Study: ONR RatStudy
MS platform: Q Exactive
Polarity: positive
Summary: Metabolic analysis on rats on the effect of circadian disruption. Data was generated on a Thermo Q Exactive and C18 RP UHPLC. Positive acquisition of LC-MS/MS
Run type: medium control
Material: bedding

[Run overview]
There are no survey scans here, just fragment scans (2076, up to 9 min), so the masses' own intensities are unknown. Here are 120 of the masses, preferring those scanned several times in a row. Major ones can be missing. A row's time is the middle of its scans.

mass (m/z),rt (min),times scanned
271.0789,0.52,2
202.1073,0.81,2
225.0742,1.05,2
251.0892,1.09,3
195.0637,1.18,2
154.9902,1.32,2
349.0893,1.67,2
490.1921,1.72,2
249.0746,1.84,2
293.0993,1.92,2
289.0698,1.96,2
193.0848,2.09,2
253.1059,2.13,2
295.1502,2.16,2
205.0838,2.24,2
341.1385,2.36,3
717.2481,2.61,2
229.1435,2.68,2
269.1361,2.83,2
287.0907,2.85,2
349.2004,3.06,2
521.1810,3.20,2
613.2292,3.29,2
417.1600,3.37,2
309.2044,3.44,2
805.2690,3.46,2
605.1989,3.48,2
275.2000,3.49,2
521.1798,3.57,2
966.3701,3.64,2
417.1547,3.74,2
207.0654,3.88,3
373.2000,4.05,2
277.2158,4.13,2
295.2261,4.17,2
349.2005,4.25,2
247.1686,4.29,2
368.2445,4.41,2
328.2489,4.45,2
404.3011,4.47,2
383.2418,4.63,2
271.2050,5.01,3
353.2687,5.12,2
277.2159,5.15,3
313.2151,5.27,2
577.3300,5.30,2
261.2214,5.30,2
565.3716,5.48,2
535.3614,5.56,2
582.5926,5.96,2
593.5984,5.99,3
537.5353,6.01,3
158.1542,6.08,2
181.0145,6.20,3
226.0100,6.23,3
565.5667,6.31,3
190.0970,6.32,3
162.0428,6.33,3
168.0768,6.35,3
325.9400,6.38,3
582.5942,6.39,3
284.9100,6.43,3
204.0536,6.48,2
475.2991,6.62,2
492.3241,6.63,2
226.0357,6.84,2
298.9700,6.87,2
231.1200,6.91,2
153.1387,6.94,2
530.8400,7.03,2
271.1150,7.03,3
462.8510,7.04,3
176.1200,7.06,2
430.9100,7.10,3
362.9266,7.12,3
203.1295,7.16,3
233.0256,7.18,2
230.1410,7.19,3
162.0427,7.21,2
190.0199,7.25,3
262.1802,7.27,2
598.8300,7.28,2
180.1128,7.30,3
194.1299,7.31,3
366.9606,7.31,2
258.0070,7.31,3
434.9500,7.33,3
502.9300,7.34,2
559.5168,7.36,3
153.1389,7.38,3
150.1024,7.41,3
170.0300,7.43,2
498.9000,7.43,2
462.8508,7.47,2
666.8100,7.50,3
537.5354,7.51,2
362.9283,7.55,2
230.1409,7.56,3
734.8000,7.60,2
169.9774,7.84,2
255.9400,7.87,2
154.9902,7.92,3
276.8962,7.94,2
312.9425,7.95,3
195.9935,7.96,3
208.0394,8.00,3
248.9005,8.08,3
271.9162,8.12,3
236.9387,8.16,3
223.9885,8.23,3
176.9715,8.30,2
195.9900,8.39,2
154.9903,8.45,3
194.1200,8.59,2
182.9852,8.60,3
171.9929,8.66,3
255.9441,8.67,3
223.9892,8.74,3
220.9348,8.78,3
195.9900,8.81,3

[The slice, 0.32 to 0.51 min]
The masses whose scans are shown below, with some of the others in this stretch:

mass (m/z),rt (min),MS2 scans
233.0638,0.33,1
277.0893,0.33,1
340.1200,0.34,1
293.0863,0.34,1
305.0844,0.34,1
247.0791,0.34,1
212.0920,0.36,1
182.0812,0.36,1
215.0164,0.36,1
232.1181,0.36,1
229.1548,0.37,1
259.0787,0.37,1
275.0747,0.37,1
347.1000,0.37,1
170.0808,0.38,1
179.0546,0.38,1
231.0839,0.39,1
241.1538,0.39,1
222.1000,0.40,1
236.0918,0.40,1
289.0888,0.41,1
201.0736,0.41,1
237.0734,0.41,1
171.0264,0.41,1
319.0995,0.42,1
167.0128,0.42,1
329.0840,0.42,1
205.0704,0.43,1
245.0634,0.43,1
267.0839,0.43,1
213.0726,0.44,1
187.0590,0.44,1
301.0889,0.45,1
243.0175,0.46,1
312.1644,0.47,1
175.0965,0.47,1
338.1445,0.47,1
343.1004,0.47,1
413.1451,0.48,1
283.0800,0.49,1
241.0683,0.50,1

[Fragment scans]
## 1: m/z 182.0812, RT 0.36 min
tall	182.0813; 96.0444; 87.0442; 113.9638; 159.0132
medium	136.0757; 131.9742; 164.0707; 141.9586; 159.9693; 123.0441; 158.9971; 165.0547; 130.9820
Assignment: Ion formula probably C9H12NO3+.
Peaks: 87.0442 = C4H7O2+; 96.0444 = C5H6NO+; 123.0441 = C7H7O2+; 136.0757 = C8H10NO+; 164.0707 = C9H10NO2+; 165.0547 = C9H9O3+; 182.0813 = precursor

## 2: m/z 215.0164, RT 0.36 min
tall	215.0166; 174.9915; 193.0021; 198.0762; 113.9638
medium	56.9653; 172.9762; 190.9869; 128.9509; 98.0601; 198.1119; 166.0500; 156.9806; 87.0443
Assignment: The ion is C6H8NaO7+. This ion alone may not settle the call. Some main peaks are unassigned, so the spectrum may be mixed.

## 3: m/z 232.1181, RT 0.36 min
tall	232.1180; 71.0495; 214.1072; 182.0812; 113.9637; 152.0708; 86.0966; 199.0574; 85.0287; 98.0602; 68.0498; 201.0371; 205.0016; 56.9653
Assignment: Ion formula probably C10H18NO5+.
Peaks: 68.0498 = C4H6N+; 71.0495 = C4H7O+; 85.0287 = C4H5O2+; 86.0966 = C5H12N+; 98.0602 = C5H8NO+; 152.0708 = C8H10NO2+; 182.0812 = C9H12NO3+; 214.1072 = C10H16NO4+; 232.1180 = precursor
Ranked candidates for C10H19NO6 [M+H-H2O]+: CCCC(=O)NC1C(O)OC(CO)C(O)C1O (0.15); none of these (0.85)

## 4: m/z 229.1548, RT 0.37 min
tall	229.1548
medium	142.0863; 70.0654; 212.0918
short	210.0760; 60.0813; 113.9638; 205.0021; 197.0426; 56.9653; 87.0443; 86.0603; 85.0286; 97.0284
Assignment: Ion formula probably C11H21N2O3+.
Peaks: 60.0813 = C3H10N+; 70.0654 = C4H8N+; 85.0286 = C4H5O2+; 86.0603 = C4H8NO+; 87.0443 = C4H7O2+; 97.0284 = C5H5O2+; 142.0863 = C7H12NO2+; 229.1548 = precursor

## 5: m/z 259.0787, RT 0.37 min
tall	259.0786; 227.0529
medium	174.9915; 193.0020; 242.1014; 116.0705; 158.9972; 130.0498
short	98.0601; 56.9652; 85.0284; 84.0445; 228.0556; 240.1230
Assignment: Likely formula C9H16O7 ([M+Na]+, ion C9H16NaO7+).

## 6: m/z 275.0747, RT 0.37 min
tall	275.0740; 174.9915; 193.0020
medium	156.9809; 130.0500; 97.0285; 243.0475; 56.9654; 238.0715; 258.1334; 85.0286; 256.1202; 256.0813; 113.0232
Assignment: Ion formula probably C10H12N4NaO4+. This scan alone may not settle the call.

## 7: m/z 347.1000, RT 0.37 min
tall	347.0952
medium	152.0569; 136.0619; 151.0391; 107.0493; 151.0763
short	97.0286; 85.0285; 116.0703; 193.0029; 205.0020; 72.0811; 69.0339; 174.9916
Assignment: By mass alone: 116.0703 C5H10NO2+, 85.0285 C4H5O2+, 72.0811 C4H10N+. No confident formula. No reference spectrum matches.

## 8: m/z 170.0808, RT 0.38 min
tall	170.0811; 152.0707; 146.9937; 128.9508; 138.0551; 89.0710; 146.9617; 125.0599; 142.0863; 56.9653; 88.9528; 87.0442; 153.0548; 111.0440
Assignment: Likely formula C8H11NO3 ([M+H]+, ion C8H12NO3+).
Peaks: 87.0442 = C4H7O2+; 111.0440 = C6H7O2+; 125.0599 = C7H9O2+; 138.0551 = C7H8NO2+; 142.0863 = C7H12NO2+; 152.0707 = C8H10NO2+; 153.0548 = C8H9O3+; 170.0811 = precursor

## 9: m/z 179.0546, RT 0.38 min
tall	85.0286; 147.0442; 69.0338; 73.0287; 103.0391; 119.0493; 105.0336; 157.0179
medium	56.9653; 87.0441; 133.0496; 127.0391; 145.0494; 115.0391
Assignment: The ion is C6H11O6+.
Peaks: 69.0338 = C4H5O+; 73.0287 = C3H5O2+; 85.0286 = C4H5O2+; 87.0441 = C4H7O2+; 103.0391 = C4H7O3+; 115.0391 = C5H7O3+; 133.0496 = C5H9O4+

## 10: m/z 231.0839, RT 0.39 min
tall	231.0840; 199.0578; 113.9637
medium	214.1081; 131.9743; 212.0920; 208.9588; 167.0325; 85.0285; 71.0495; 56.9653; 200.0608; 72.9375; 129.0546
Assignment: Mass differences fit CH4O to 199.0578. No confident formula. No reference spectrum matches.

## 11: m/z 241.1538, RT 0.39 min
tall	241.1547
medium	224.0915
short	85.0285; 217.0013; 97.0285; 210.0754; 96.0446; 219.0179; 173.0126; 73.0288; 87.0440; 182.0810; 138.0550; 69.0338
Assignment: Ion formula probably C12H21N2O3+. This scan alone may not settle the call.
Peaks: 69.0338 = C4H5O+; 73.0288 = C3H5O2+; 85.0285 = C4H5O2+; 87.0440 = C4H7O2+; 96.0446 = C5H6NO+; 97.0285 = C5H5O2+; 138.0550 = C7H8NO2+; 182.0810 = C9H12NO3+; 241.1547 = precursor

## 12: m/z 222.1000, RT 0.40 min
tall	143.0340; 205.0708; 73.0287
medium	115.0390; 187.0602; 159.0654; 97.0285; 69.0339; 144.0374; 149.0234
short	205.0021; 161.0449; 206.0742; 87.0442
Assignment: The ion is C8H16NO6+.
Peaks: 69.0339 = C4H5O+; 73.0287 = C3H5O2+; 97.0285 = C5H5O2+; 115.0390 = C5H7O3+; 143.0340 = C6H7O4+; 159.0654 = C7H11O4+; 187.0602 = C8H11O5+; 205.0708 = C8H13O6+

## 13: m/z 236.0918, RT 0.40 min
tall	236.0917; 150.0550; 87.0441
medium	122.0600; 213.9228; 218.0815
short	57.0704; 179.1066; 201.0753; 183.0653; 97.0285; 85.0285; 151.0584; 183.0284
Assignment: The ion is C12H14NO4+.
Peaks: 57.0704 = C4H9+; 85.0285 = C4H5O2+; 87.0441 = C4H7O2+; 97.0285 = C5H5O2+; 122.0600 = C7H8NO+; 150.0550 = C8H8NO2+; 183.0653 = C9H11O4+; 218.0815 = C12H12NO3+; 236.0917 = precursor

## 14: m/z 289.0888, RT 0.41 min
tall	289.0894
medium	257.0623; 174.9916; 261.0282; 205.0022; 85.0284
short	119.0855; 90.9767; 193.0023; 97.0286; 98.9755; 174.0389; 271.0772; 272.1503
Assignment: Mass differences fit H2O to 271.0772, CH4O to 257.0623. By mass alone: 119.0855 C9H11+, 85.0284 C4H5O2+. No confident formula. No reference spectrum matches.

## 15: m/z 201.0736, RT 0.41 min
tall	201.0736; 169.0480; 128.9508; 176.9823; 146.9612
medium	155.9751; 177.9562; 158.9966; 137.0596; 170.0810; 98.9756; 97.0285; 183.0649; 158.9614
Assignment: Ion formula probably C7H14NaO5+. The call may need more than this one scan. Some main peaks are unassigned, so the spectrum may be mixed.

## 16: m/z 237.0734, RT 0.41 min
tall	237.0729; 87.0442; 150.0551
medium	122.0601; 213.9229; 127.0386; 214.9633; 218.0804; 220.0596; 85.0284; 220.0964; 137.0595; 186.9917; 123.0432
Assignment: Ion formula probably C10H14NaO5+.

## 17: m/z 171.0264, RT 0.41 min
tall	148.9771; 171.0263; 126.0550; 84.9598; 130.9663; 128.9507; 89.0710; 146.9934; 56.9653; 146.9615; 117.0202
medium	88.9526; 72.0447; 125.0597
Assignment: No confident formula. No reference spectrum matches.

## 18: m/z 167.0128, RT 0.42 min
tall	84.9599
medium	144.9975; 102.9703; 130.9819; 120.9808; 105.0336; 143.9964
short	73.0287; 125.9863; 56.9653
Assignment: Reads as inorganic or metal-containing ion.

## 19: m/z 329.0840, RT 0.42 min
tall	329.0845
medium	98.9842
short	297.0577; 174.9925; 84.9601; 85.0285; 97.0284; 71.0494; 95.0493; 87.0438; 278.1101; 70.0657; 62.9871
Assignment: Mass differences fit CH4O to 297.0577. By mass alone: 87.0438 C4H7O2+, 85.0285 C4H5O2+, 70.0657 C4H8N+. No confident formula. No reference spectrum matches.

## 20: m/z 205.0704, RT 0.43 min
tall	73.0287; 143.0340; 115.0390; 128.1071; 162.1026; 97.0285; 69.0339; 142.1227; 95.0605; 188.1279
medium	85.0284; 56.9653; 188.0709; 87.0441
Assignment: Mass differences fit C5H8O4 to 73.0287. By mass alone: 115.0390 C5H7O3+, 95.0605 C5H7N2+, 87.0441 C4H7O2+, 85.0284 C4H5O2+, 73.0287 C3H5O2+. No confident formula. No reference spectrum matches.

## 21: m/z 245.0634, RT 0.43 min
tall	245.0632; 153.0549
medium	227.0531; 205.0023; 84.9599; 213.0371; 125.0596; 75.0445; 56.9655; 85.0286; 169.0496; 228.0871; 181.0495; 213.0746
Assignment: Likely formula C8H14O7 ([M+Na]+, ion C8H14NaO7+).
Peaks: 75.0445 = C3H7O2+; 85.0286 = C4H5O2+; 125.0596 = C7H9O2+; 153.0549 = C8H9O3+; 169.0496 = C8H9O4+; 213.0371 = C7H10NaO6+; 227.0531 = C8H12NaO6+; 245.0632 = precursor

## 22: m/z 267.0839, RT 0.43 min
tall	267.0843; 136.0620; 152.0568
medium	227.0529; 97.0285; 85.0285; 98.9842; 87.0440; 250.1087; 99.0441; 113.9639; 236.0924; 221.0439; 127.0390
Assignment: By mass alone: 87.0440 C4H7O2+, 85.0285 C4H5O2+. No confident formula. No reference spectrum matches.

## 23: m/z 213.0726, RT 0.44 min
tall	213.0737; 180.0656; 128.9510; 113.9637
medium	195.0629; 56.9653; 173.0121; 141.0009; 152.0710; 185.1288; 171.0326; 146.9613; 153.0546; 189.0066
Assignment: Mass differences fit H2O to 195.0629. No confident formula. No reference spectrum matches.

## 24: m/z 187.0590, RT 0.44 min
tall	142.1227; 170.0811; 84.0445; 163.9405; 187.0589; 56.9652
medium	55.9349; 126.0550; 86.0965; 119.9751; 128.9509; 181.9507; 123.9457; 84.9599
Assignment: By mass alone: 84.0445 C4H6NO+. Possible markers: 84.0445 (glutamate or glutamine fragment). No confident formula. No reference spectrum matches.

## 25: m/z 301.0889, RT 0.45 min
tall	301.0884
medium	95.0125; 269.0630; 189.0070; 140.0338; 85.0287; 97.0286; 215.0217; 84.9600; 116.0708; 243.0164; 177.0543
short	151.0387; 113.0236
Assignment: Mass differences fit CH4O to 269.0630. By mass alone: 140.0338 C6H6NO3+, 116.0708 C5H10NO2+, 113.0236 C5H5O3+, 95.0125 C5H3O2+, 85.0287 C4H5O2+. No confident formula. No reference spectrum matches.

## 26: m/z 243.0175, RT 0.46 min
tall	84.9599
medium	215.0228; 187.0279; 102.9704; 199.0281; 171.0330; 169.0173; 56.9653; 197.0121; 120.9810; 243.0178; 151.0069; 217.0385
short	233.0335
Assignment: Likely calcium adduct ion: CaC8H11O6+.

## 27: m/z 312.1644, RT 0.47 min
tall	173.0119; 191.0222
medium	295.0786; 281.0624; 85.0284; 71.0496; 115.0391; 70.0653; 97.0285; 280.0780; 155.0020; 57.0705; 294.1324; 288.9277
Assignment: By mass alone: 115.0391 C5H7O3+, 85.0284 C4H5O2+, 70.0653 C4H8N+, 57.0705 C4H9+. No confident formula. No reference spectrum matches.

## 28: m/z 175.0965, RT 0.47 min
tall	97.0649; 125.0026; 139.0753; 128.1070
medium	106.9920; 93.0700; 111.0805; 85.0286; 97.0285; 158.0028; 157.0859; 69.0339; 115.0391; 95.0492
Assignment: Likely formula C8H14O4 ([M+H]+, ion C8H15O4+).
Peaks: 69.0339 = C4H5O+; 85.0286 = C4H5O2+; 93.0700 = C7H9+; 95.0492 = C6H7O+; 97.0285 = C5H5O2+; 97.0649 = C6H9O+; 111.0805 = C7H11O+; 115.0391 = C5H7O3+; 139.0753 = C8H11O2+; 157.0859 = C8H13O3+

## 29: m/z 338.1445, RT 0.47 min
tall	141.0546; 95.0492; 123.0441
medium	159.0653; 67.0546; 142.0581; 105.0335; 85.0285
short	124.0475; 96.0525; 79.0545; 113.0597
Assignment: Likely formula C13H20O9 ([M+NH4]+, ion C13H24NO9+).
Peaks: 67.0546 = C5H7+; 85.0285 = C4H5O2+; 95.0492 = C6H7O+; 105.0335 = C7H5O+; 123.0441 = C7H7O2+; 141.0546 = C7H9O3+; 159.0653 = C7H11O4+

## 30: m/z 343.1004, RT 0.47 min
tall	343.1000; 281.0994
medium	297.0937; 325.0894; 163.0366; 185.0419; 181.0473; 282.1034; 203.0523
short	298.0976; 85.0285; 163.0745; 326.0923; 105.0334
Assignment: Elutes with scan 29, and together they fit one molecule, C13H20O9, as [M+NH4]+ there and [M+Na]+ here. The ion is then C13H20NaO9+.
Peaks: 85.0285 = C4H5O2+; 105.0334 = C7H5O+; 163.0366 = C7H8NaO3+; 163.0745 = C10H11O2+; 181.0473 = C7H10NaO4+; 185.0419 = C6H10NaO5+; 203.0523 = C6H12NaO6+; 281.0994 = C12H18NaO6+; 297.0937 = C12H18NaO7+; 325.0894 = C13H18NaO8+; 343.1000 = precursor

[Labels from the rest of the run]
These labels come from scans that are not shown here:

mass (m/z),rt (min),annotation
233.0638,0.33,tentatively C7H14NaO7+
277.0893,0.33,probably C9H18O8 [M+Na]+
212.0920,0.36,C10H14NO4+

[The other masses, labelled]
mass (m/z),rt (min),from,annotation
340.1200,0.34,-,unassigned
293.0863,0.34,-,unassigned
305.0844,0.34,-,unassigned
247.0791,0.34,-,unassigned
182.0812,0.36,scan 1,tentatively C9H12NO3+
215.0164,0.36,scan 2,probably C6H8NaO7+ (the spectrum may be mixed)
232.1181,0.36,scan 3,tentatively C10H18NO5+
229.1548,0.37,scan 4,tentatively C11H21N2O3+
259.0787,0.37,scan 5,probably C9H16O7 [M+Na]+
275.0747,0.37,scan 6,tentatively C10H12N4NaO4+
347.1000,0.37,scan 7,unassigned
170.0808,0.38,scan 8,probably C8H11NO3 [M+H]+
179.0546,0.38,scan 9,C6H11O6+
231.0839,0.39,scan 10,unassigned
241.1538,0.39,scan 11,tentatively C12H21N2O3+
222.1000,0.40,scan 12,C8H16NO6+
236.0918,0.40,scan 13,C12H14NO4+
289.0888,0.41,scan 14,unassigned
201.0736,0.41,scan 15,tentatively C7H14NaO5+ (the spectrum may be mixed)
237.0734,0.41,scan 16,tentatively C10H14NaO5+
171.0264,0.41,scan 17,unassigned
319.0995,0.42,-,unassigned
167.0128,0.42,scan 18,probably an inorganic or metal-containing ion
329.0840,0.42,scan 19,unassigned
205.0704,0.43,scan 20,unassigned
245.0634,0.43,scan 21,probably C8H14O7 [M+Na]+
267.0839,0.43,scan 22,unassigned
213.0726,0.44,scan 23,unassigned
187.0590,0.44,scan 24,unassigned
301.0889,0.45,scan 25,unassigned
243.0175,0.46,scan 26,probably a calcium adduct ion
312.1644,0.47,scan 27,unassigned
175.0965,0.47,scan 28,probably C8H14O4 [M+H]+
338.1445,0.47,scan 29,probably C13H20O9 [M+NH4]+
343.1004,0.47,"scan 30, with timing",probably [M+Na]+ of the molecule that gives 338.1445 (C13H20O9)
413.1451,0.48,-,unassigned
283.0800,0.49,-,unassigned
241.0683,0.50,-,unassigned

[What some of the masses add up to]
- At 0.47 min, 2 masses probably come from one molecule, C13H20O9: 338.1445 [M+NH4]+ and 343.1004 [M+Na]+.